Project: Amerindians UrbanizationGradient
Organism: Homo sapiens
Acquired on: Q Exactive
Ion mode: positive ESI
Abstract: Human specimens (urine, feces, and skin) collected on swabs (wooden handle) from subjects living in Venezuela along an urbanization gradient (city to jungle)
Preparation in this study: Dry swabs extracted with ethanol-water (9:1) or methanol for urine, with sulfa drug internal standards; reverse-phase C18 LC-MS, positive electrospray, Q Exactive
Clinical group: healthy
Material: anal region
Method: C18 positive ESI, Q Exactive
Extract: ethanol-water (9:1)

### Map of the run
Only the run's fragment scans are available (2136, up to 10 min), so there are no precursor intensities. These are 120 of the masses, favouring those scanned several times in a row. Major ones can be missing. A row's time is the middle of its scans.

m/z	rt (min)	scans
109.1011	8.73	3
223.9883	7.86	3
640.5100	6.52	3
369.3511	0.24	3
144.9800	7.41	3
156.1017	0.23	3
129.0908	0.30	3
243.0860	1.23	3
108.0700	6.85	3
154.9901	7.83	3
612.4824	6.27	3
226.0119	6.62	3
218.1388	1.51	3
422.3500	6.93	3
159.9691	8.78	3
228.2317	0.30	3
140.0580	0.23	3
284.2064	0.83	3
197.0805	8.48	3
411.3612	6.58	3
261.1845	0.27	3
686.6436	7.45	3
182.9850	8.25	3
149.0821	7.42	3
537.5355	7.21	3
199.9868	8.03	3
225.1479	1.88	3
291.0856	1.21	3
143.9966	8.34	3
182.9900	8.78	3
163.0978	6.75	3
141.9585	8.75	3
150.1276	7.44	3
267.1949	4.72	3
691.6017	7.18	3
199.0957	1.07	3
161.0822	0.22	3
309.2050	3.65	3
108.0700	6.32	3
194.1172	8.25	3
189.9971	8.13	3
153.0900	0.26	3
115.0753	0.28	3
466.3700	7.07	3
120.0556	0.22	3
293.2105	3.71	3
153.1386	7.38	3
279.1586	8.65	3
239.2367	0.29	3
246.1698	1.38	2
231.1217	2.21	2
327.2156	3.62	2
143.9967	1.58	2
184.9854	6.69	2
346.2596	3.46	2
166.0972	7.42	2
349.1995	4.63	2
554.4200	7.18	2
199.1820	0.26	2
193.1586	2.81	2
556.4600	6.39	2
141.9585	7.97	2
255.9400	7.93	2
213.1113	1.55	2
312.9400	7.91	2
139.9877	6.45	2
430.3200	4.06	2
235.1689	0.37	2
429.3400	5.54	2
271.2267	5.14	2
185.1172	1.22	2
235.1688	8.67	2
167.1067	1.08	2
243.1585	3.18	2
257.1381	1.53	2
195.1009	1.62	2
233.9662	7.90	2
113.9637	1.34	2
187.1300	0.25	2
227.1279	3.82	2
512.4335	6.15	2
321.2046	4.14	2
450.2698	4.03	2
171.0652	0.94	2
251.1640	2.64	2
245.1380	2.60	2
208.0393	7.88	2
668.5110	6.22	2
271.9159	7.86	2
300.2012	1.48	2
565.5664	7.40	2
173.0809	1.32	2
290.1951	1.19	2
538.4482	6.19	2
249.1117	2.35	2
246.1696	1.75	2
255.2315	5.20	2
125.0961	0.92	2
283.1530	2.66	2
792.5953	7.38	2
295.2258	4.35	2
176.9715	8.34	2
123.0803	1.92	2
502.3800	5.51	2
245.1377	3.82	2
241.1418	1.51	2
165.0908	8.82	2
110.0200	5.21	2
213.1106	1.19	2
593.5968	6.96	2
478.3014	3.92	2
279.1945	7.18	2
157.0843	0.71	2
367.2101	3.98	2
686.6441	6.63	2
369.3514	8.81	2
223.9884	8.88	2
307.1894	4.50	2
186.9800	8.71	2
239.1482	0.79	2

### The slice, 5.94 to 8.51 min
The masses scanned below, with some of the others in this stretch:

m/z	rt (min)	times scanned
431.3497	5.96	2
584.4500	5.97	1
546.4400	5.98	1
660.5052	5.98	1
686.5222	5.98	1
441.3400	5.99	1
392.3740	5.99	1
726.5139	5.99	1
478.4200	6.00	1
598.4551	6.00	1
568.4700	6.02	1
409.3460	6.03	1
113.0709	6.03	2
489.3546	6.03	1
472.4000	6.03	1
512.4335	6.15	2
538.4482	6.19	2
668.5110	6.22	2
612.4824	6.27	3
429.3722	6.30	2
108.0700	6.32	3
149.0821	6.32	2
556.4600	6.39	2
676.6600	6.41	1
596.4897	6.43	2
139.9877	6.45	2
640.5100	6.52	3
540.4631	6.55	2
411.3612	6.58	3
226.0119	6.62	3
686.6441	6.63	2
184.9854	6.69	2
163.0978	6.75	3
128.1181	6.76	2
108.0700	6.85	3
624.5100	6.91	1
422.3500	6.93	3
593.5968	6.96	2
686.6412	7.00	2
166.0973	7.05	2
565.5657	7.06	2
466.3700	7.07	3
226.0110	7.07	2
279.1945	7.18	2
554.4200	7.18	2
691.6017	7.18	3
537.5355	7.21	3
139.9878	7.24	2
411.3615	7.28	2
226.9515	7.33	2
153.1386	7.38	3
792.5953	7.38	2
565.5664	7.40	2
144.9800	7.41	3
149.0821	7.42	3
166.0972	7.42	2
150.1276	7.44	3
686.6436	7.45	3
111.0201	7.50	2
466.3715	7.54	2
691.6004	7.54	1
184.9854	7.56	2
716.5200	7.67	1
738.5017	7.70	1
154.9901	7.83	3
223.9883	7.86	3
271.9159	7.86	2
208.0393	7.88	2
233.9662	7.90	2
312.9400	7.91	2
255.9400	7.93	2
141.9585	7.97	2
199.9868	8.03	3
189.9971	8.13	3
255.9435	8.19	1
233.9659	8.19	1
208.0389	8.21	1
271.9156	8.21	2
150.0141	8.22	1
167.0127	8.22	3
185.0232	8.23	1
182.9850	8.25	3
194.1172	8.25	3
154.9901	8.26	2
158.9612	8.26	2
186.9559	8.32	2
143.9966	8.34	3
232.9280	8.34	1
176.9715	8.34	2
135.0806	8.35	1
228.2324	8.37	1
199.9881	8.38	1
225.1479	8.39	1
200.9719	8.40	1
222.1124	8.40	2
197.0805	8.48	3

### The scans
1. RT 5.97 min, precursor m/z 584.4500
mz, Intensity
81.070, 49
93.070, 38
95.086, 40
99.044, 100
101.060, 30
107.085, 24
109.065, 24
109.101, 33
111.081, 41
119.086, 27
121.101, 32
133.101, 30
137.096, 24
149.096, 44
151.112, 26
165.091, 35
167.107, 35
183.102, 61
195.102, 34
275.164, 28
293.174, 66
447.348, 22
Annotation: Best ion formula, uncertain: C33H62NO7+.
Peak formulas, by exact mass:
- 81.070 = C6H9+
- 93.070 = C7H9+
- 95.086 = C7H11+
- 99.044 = C5H7O2+
- 101.060 = C5H9O2+
- 107.085 = C8H11+
- 109.065 = C7H9O+
- 109.101 = C8H13+
- 111.081 = C7H11O+
- 119.086 = C9H11+
- 137.096 = C9H13O+
- 149.096 = C10H13O+
- 151.112 = C10H15O+
- 165.091 = C10H13O2+
- 167.107 = C10H15O2+
- 183.102 = C10H15O3+
- 195.102 = C11H15O3+
- 275.164 = C17H23O3+
- 293.174 = C17H25O4+

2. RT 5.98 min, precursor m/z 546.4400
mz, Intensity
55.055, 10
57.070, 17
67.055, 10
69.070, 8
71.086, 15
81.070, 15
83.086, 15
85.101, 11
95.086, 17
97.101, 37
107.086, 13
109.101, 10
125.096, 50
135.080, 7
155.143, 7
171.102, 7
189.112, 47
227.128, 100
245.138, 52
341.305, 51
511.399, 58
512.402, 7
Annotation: Ion C30H60NO7+, likely [M+NH4]+ of C30H56O7; structure open. Likely class: Glycerolipids.
Peak formulas, by exact mass:
- 55.055 = C4H7+
- 57.070 = C4H9+
- 67.055 = C5H7+
- 69.070 = C5H9+
- 71.086 = C5H11+
- 81.070 = C6H9+
- 83.086 = C6H11+
- 85.101 = C6H13+
- 95.086 = C7H11+
- 97.101 = C7H13+
- 107.086 = C8H11+
- 109.101 = C8H13+
- 135.080 = C9H11O+
- 155.143 = C10H19O+
- 171.102 = C9H15O3+
- 189.112 = C9H17O4+
- 227.128 = C12H19O4+
- 245.138 = C12H21O5+
- 341.305 = C21H41O3+
- 511.399 = C30H55O6+ (loss of H2O + NH3)

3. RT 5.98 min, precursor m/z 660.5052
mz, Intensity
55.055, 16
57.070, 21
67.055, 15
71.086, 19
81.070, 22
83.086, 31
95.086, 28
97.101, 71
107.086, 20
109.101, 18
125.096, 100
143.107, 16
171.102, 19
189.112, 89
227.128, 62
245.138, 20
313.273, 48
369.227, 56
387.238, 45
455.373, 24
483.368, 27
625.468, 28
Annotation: Best ion formula, uncertain: C36H70NO9+.
Peak formulas, by exact mass:
- 55.055 = C4H7+
- 57.070 = C4H9+
- 67.055 = C5H7+
- 71.086 = C5H11+
- 81.070 = C6H9+
- 83.086 = C6H11+
- 95.086 = C7H11+
- 97.101 = C7H13+
- 107.086 = C8H11+
- 109.101 = C8H13+
- 143.107 = C8H15O2+
- 171.102 = C9H15O3+
- 189.112 = C9H17O4+
- 227.128 = C12H19O4+
- 245.138 = C12H21O5+
- 313.273 = C19H37O3+
- 387.238 = C20H35O7+
- 455.373 = C27H51O5+
- 483.368 = C28H51O6+
- 625.468 = C36H65O8+ (loss of H2O + NH3)

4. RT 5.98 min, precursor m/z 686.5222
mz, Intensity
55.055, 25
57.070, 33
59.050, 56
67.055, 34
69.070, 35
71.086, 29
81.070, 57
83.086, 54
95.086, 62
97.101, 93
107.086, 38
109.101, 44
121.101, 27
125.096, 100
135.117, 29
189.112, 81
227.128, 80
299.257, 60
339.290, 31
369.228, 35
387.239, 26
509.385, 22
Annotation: Best ion formula, uncertain: C38H72NO9+.
Peak formulas, by exact mass:
- 55.055 = C4H7+
- 57.070 = C4H9+
- 59.050 = C3H7O+
- 67.055 = C5H7+
- 69.070 = C5H9+
- 71.086 = C5H11+
- 81.070 = C6H9+
- 83.086 = C6H11+
- 95.086 = C7H11+
- 97.101 = C7H13+
- 107.086 = C8H11+
- 109.101 = C8H13+
- 135.117 = C10H15+
- 189.112 = C9H17O4+
- 227.128 = C12H19O4+
- 299.257 = C18H35O3+
- 339.290 = C21H39O3+
- 369.228 = C20H33O6+
- 387.239 = C20H35O7+
- 509.385 = C30H53O6+

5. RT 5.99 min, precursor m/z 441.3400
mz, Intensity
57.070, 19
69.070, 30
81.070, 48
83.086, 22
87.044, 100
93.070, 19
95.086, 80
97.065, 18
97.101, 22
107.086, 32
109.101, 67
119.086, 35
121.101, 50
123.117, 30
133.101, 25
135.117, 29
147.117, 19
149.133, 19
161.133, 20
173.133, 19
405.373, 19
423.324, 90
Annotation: By mass alone: 173.133 C13H17+, 161.133 C12H17+, 149.133 C11H17+, 147.117 C11H15+, 135.117 C10H15+, 123.117 C9H15+, 119.086 C9H11+, 109.101 C8H13+, 107.086 C8H11+, 97.101 C7H13+, 97.065 C6H9O+, 95.086 C7H11+, 93.070 C7H9+, 87.044 C4H7O2+, 83.086 C6H11+, 81.070 C6H9+, 69.070 C5H9+, 57.070 C4H9+.

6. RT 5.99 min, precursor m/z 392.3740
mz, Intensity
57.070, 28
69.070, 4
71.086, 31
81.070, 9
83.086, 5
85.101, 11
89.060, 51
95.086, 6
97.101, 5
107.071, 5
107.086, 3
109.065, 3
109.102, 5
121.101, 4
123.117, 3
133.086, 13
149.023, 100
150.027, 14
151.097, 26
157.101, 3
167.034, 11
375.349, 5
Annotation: Ion formula C22H50NO4+; adduct and structure open.
Peak formulas, by exact mass:
- 57.070 = C4H9+
- 69.070 = C5H9+
- 71.086 = C5H11+
- 81.070 = C6H9+
- 83.086 = C6H11+
- 85.101 = C6H13+
- 95.086 = C7H11+
- 97.101 = C7H13+
- 107.071 = C4H11O3+
- 109.102 = C8H13+
- 151.097 = C6H15O4+
- 375.349 = C22H47O4+ (loss of NH3)

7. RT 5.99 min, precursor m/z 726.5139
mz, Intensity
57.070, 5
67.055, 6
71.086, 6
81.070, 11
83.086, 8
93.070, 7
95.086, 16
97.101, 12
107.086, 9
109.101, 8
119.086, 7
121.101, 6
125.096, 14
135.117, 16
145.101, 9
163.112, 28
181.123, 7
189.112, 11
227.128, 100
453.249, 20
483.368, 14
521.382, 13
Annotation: Ion C40H72NO10+, likely [M+NH4]+ of C40H68O10; structure open.
Peak formulas, by exact mass:
- 57.070 = C4H9+
- 67.055 = C5H7+
- 71.086 = C5H11+
- 81.070 = C6H9+
- 83.086 = C6H11+
- 93.070 = C7H9+
- 95.086 = C7H11+
- 97.101 = C7H13+
- 107.086 = C8H11+
- 109.101 = C8H13+
- 119.086 = C9H11+
- 135.117 = C10H15+
- 145.101 = C11H13+
- 163.112 = C11H15O+
- 181.123 = C11H17O2+
- 189.112 = C9H17O4+
- 227.128 = C12H19O4+
- 453.249 = C24H37O8+
- 483.368 = C28H51O6+
- 521.382 = C31H53O6+

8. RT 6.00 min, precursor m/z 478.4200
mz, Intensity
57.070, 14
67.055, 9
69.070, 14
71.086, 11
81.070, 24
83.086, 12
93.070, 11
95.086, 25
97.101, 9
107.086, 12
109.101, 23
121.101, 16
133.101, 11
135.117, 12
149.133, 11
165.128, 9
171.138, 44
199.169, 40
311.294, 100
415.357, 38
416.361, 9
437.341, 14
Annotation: By mass alone: 165.128 C11H17O+, 149.133 C11H17+, 135.117 C10H15+, 109.101 C8H13+, 107.086 C8H11+, 97.101 C7H13+, 95.086 C7H11+, 93.070 C7H9+, 83.086 C6H11+, 81.070 C6H9+, 71.086 C5H11+, 69.070 C5H9+, 67.055 C5H7+, 57.070 C4H9+.

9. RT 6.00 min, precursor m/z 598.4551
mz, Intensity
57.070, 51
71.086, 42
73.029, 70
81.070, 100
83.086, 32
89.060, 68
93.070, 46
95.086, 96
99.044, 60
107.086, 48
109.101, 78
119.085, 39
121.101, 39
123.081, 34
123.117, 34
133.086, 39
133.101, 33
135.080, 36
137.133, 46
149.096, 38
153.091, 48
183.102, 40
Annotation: Ion C30H64NO10+, likely [M+NH4]+ of C30H60O10; structure open. A better scan would help confirm this.
Peak formulas, by exact mass:
- 57.070 = C4H9+
- 71.086 = C5H11+
- 73.029 = C3H5O2+
- 81.070 = C6H9+
- 83.086 = C6H11+
- 89.060 = C4H9O2+
- 93.070 = C7H9+
- 95.086 = C7H11+
- 99.044 = C5H7O2+
- 107.086 = C8H11+
- 109.101 = C8H13+
- 119.085 = C9H11+
- 123.117 = C9H15+
- 135.080 = C9H11O+
- 137.133 = C10H17+
- 149.096 = C10H13O+
- 153.091 = C9H13O2+
- 183.102 = C10H15O3+
Ranked candidates for C30H60O10 [M+NH4]+:
- 0.34 CCCCCCCCCCCCCC(=O)OCCOCCOCCOCCOCCOCCOCCOCCO
- 0.66 none of these

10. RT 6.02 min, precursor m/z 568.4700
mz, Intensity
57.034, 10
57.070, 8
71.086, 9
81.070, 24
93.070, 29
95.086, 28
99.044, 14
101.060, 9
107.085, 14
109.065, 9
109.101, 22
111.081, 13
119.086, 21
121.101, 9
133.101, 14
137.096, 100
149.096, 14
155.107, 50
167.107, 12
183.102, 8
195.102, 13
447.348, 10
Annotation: Candidate ion formulas, none certain: C37H62NO3+ 0.40. By mass alone: 155.107 C9H15O2+, 149.096 C10H13O+, 137.096 C9H13O+, 119.086 C9H11+, 111.081 C7H11O+, 109.101 C8H13+, 109.065 C7H9O+, 107.085 C8H11+, 101.060 C5H9O2+, 99.044 C5H7O2+, 95.086 C7H11+, 93.070 C7H9+, 81.070 C6H9+, 71.086 C5H11+, 57.070 C4H9+, 57.034 C3H5O+.

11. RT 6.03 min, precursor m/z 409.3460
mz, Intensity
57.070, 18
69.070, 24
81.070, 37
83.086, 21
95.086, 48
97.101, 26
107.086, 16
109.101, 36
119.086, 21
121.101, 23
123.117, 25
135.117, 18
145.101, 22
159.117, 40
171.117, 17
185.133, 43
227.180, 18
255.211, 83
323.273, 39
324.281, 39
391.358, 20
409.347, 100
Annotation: Best ion formula, uncertain: C29H45O+.
Peak formulas, by exact mass:
- 57.070 = C4H9+
- 69.070 = C5H9+
- 81.070 = C6H9+
- 83.086 = C6H11+
- 95.086 = C7H11+
- 97.101 = C7H13+
- 107.086 = C8H11+
- 109.101 = C8H13+
- 119.086 = C9H11+
- 123.117 = C9H15+
- 135.117 = C10H15+
- 145.101 = C11H13+
- 159.117 = C12H15+
- 171.117 = C13H15+
- 185.133 = C14H17+
- 227.180 = C17H23+
- 255.211 = C19H27+
- 323.273 = C24H35+ (loss of C5H10O)
- 324.281 = C24H36+•
- 409.347 = C29H45O+ precursor

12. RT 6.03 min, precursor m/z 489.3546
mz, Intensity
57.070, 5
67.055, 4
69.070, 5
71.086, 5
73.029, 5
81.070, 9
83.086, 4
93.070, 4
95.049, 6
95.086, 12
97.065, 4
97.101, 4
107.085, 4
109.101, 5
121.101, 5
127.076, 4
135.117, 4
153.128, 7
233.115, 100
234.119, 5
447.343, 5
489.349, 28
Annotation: Ion C28H50NaO5+, likely [M+Na]+ of C28H50O5; structure open. A better scan would help confirm this.
Peak formulas, by exact mass:
- 57.070 = C4H9+
- 69.070 = C5H9+
- 71.086 = C5H11+
- 73.029 = C3H5O2+
- 81.070 = C6H9+
- 83.086 = C6H11+
- 93.070 = C7H9+
- 95.049 = C6H7O+
- 95.086 = C7H11+
- 97.065 = C6H9O+
- 97.101 = C7H13+
- 109.101 = C8H13+
- 153.128 = C10H17O+
- 233.115 = C12H18NaO3+
- 447.343 = C26H48NaO4+ (loss of C2H2O)

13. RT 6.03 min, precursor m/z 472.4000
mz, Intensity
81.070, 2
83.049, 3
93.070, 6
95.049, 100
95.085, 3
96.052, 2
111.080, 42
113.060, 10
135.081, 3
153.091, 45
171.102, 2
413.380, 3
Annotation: Ion C27H54NO5+, likely [M+NH4]+ of C27H50O5; structure open. A better scan would help confirm this.
Peak formulas, by exact mass:
- 93.070 = C7H9+
- 95.049 = C6H7O+
- 111.080 = C7H11O+
- 113.060 = C6H9O2+
- 153.091 = C9H13O2+

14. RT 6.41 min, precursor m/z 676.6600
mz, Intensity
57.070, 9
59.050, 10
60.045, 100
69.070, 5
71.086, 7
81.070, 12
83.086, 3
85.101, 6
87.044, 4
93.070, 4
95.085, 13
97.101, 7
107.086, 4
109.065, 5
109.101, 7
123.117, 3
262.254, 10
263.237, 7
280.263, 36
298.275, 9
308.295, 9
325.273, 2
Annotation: Ion formula C44H86NO3+; adduct and structure open.
Peak formulas, by exact mass:
- 57.070 = C4H9+
- 59.050 = C3H7O+
- 60.045 = C2H6NO+
- 69.070 = C5H9+
- 71.086 = C5H11+
- 81.070 = C6H9+
- 85.101 = C6H13+
- 87.044 = C4H7O2+
- 93.070 = C7H9+
- 95.085 = C7H11+
- 97.101 = C7H13+
- 107.086 = C8H11+
- 109.065 = C7H9O+
- 109.101 = C8H13+
- 262.254 = C18H32N+
- 263.237 = C18H31O+
- 280.263 = C18H34NO+
- 298.275 = C18H36NO2+
- 308.295 = C20H38NO+

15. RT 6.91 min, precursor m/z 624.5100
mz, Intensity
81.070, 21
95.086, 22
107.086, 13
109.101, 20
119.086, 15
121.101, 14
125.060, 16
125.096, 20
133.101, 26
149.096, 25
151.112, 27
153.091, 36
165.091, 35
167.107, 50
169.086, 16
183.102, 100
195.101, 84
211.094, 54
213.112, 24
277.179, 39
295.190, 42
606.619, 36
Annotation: By mass alone: 151.112 C10H15O+, 149.096 C10H13O+, 119.086 C9H11+, 109.101 C8H13+, 107.086 C8H11+, 95.086 C7H11+, 81.070 C6H9+.

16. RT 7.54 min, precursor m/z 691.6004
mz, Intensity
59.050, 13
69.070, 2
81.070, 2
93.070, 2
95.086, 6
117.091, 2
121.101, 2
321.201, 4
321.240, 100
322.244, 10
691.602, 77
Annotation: Best ion formula, uncertain: C45H80NaO3+.
Peak formulas, by exact mass:
- 59.050 = C3H7O+
- 95.086 = C7H11+
- 321.240 = C18H34NaO3+
- 691.602 = C45H80NaO3+ precursor
Ranked candidates for C45H80O3 [M+Na]+:
- 0.13 CCCCCCC(O)CC=CCCCCCCCC(=O)OC1CCC2(C)C(CCC3C2CCC2(C)C(C(C)CCCC(C)C)CCC32)C1 (in silico)
- 0.87 none of these

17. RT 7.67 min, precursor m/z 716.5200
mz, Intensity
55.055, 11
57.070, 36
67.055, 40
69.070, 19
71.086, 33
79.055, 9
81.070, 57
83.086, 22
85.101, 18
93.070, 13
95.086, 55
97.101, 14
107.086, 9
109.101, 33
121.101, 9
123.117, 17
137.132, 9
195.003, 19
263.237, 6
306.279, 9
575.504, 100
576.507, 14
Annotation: [M+H]+ of PE 34:2, C39H74NO8P (rule-based lipid annotation). Sum composition; the individual chains are not resolved.
Peak formulas, by exact mass:
- 55.055 = C4H7+
- 57.070 = C4H9+
- 67.055 = C5H7+
- 69.070 = C5H9+
- 71.086 = C5H11+
- 79.055 = C6H7+
- 81.070 = C6H9+
- 83.086 = C6H11+
- 85.101 = C6H13+
- 93.070 = C7H9+
- 95.086 = C7H11+
- 97.101 = C7H13+
- 107.086 = C8H11+
- 109.101 = C8H13+
- 123.117 = C9H15+
- 137.132 = C10H17+
- 263.237 = C18H31O+
- 306.279 = C20H36NO+
- 575.504 = C37H67O4+

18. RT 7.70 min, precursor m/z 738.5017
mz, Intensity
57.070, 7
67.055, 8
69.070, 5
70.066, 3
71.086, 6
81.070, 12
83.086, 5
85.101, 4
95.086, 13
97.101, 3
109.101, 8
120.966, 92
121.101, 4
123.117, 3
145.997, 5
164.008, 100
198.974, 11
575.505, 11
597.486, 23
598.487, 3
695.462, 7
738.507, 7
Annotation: Appears at about the same time as scan 17, and together they fit one molecule, C39H74NO8P, as [M+H]+ there and [M+Na]+ here. That would make the ion C39H74NNaO8P+.
Peak formulas, by exact mass:
- 57.070 = C4H9+
- 67.055 = C5H7+
- 69.070 = C5H9+
- 71.086 = C5H11+
- 81.070 = C6H9+
- 83.086 = C6H11+
- 95.086 = C7H11+
- 109.101 = C8H13+
- 145.997 = C2H6NNaO3P+
- 164.008 = C2H8NNaO4P+
- 575.505 = C37H67O4+
- 695.462 = C37H69NaO8P+ (loss of C2H5N)
- 738.507 = C39H74NNaO8P+ precursor

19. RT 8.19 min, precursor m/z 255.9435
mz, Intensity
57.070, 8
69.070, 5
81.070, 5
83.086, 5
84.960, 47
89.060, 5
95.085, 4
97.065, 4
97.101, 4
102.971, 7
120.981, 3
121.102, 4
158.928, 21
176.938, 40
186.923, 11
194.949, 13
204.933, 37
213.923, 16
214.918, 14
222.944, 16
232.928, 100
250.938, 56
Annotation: Likely inorganic or metal-containing ion.

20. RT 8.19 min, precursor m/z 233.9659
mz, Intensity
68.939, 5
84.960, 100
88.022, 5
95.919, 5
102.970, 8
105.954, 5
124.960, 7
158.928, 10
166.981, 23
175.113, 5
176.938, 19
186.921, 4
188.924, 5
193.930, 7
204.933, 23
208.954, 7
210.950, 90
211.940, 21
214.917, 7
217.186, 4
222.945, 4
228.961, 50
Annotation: Likely inorganic or metal-containing ion.

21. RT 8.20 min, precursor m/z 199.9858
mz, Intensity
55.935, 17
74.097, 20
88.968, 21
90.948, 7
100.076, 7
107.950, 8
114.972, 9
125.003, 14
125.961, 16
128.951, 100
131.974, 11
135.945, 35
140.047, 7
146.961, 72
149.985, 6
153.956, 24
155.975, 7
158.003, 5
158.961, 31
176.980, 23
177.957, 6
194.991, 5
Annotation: Likely inorganic or metal-containing ion.

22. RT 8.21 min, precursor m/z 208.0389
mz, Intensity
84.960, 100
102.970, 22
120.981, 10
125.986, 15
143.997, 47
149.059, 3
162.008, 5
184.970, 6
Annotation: Likely calcium adduct ion: CaC7H10N3O2+.

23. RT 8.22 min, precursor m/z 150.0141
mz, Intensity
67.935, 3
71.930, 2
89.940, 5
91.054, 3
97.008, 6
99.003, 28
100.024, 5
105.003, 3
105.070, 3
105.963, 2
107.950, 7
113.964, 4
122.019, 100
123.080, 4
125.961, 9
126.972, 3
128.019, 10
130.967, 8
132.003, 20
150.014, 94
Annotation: Mass differences fit H2O to 132.003, CO to 122.019.

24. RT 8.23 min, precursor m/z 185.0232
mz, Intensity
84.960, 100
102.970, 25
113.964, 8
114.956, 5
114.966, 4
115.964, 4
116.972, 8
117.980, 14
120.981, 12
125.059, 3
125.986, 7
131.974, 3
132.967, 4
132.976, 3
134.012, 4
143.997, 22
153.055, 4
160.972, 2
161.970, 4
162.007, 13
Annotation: Likely inorganic or metal-containing ion.

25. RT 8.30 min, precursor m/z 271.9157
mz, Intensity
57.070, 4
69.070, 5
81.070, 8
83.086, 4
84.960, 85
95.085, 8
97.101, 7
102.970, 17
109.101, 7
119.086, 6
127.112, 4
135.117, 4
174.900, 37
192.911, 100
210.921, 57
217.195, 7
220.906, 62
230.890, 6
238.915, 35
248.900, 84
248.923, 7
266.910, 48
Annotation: Likely inorganic or metal-containing ion.

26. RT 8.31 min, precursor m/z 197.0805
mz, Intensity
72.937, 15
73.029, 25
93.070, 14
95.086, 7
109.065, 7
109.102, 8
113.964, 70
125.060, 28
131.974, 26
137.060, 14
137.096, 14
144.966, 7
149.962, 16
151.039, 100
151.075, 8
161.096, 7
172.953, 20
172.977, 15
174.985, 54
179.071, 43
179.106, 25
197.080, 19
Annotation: Best ion formula, uncertain: C10H13O4+.

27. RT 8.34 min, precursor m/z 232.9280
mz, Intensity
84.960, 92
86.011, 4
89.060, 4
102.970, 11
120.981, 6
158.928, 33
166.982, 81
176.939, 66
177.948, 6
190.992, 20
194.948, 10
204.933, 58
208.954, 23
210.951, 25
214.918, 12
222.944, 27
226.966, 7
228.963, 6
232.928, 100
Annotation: Likely inorganic or metal-containing ion.

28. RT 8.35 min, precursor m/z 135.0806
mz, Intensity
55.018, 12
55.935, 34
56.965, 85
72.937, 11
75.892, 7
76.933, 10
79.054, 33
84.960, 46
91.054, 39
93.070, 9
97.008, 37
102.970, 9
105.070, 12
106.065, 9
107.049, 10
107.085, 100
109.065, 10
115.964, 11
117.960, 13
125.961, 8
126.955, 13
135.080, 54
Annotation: Ion formula C9H11O+; adduct and structure open.

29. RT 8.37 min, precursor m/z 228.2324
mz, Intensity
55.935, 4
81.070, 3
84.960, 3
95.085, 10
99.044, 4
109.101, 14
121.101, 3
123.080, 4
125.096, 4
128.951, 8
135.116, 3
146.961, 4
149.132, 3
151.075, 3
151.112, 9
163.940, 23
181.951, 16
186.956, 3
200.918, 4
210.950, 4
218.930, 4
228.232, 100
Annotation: Ion formula C14H30NO+; adduct and structure open. A better scan would help confirm this.

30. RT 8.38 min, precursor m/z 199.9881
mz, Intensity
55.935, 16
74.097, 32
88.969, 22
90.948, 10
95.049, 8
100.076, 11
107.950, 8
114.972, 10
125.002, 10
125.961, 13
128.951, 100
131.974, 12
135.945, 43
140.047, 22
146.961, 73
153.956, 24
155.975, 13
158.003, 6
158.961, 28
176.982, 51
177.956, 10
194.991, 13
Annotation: Likely inorganic or metal-containing ion.

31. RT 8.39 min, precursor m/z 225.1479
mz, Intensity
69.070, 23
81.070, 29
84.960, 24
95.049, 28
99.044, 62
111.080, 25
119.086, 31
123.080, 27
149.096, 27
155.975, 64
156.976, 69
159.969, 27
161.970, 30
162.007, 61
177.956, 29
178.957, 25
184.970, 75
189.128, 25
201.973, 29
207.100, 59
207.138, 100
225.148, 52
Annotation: Ion C13H21O3+, likely [M+H]+ of C13H20O3; structure open.
Peak formulas, by exact mass:
- 69.070 = C5H9+
- 81.070 = C6H9+
- 95.049 = C6H7O+
- 99.044 = C5H7O2+
- 111.080 = C7H11O+
- 119.086 = C9H11+
- 149.096 = C10H13O+ (loss of C3H8O2)
- 189.128 = C13H17O+ (loss of 2 H2O)
- 207.138 = C13H19O2+ (loss of H2O)
- 225.148 = C13H21O3+ precursor

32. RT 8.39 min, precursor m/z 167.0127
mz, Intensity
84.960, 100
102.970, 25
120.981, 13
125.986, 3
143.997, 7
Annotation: Likely inorganic or metal-containing ion.

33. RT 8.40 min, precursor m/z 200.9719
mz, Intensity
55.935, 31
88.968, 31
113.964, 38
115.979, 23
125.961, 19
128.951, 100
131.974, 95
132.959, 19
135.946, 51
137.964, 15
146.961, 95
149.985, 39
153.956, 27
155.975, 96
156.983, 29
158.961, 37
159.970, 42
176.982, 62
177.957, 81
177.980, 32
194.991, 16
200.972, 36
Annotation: Likely iron adduct ion: FeC5H7NO4+. A better scan would help confirm this.

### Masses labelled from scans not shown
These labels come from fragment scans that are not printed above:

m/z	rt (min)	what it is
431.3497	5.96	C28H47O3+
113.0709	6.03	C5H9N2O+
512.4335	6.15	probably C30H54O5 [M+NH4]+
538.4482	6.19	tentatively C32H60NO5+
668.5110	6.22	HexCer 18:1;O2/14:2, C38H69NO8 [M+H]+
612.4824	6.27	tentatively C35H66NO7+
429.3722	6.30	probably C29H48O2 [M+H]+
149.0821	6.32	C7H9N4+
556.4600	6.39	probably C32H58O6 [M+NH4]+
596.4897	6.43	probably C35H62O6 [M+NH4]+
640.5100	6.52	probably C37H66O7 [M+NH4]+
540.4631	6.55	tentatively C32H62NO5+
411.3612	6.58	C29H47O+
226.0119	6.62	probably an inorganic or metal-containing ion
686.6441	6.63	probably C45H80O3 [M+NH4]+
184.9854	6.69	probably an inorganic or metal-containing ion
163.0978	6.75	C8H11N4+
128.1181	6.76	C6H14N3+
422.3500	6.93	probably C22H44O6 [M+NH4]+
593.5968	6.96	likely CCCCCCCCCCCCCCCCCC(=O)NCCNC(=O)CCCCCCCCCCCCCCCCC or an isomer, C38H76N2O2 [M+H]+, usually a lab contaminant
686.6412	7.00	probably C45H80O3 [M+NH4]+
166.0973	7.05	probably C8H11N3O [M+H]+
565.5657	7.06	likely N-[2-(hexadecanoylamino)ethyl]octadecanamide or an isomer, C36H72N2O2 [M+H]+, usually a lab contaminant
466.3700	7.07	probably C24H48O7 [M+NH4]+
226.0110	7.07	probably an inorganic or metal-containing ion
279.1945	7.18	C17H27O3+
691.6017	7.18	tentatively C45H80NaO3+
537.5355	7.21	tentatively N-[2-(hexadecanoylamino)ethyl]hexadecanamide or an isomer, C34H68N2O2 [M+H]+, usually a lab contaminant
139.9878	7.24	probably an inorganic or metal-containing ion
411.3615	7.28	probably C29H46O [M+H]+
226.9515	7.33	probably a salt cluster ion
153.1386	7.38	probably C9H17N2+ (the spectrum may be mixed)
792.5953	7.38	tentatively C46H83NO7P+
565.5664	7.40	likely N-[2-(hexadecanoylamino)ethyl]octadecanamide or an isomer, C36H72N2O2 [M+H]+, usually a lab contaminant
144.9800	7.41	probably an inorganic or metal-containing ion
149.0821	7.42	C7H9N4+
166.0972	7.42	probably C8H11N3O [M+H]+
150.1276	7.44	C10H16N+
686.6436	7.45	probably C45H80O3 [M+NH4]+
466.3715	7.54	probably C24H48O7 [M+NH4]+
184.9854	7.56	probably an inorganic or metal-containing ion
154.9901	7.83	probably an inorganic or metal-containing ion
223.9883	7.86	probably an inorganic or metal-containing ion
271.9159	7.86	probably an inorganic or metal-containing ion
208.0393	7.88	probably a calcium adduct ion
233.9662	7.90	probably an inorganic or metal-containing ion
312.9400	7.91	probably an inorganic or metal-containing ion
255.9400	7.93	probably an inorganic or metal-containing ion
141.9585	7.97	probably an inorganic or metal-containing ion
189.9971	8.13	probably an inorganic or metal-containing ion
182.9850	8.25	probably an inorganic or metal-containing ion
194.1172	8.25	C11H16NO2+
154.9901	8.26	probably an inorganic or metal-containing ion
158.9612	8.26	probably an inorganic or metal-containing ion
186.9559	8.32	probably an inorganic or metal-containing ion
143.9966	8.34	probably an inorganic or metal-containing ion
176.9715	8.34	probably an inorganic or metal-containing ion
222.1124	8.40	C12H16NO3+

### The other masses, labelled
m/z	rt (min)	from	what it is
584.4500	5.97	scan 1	tentatively C33H62NO7+
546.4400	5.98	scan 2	probably C30H56O7 [M+NH4]+
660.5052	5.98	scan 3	tentatively C36H70NO9+
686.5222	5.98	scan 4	tentatively C38H72NO9+
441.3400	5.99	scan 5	unlabelled
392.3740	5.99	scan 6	C22H50NO4+
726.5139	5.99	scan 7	probably C40H68O10 [M+NH4]+
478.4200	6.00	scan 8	unlabelled
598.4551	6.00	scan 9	probably C30H60O10 [M+NH4]+
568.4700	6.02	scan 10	unlabelled
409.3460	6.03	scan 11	tentatively C29H45O+
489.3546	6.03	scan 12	probably C28H50O5 [M+Na]+
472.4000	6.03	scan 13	probably C27H50O5 [M+NH4]+
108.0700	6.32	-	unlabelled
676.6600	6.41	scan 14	C44H86NO3+
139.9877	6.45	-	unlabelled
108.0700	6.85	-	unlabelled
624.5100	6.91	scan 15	unlabelled
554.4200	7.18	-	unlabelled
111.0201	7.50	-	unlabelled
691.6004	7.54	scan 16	tentatively C45H80NaO3+
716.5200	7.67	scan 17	PE 34:2, C39H74NO8P [M+H]+
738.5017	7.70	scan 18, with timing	probably [M+Na]+ of the molecule that gives 716.5200 (PE 34:2)
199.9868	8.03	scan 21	probably an inorganic or metal-containing ion
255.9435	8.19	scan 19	probably an inorganic or metal-containing ion
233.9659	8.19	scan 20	probably an inorganic or metal-containing ion
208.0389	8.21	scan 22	probably a calcium adduct ion
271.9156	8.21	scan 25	probably an inorganic or metal-containing ion
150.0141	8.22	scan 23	unlabelled
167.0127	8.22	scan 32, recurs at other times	probably an inorganic or metal-containing ion (perhaps background, or a peak's tail)
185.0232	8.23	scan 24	probably an inorganic or metal-containing ion
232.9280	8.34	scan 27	probably an inorganic or metal-containing ion
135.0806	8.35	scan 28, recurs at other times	probably C9H11O+ (perhaps background, or a peak's tail)
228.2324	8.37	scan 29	probably C14H30NO+
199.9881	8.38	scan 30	probably an inorganic or metal-containing ion
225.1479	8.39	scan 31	probably C13H20O3 [M+H]+
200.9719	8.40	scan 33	probably an iron adduct ion
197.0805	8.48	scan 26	tentatively C10H13O4+

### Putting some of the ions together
- At 7.67 min, 2 masses probably come from one molecule, PE 34:2 (C39H74NO8P): 716.5200 [M+H]+ and 738.5017 [M+Na]+.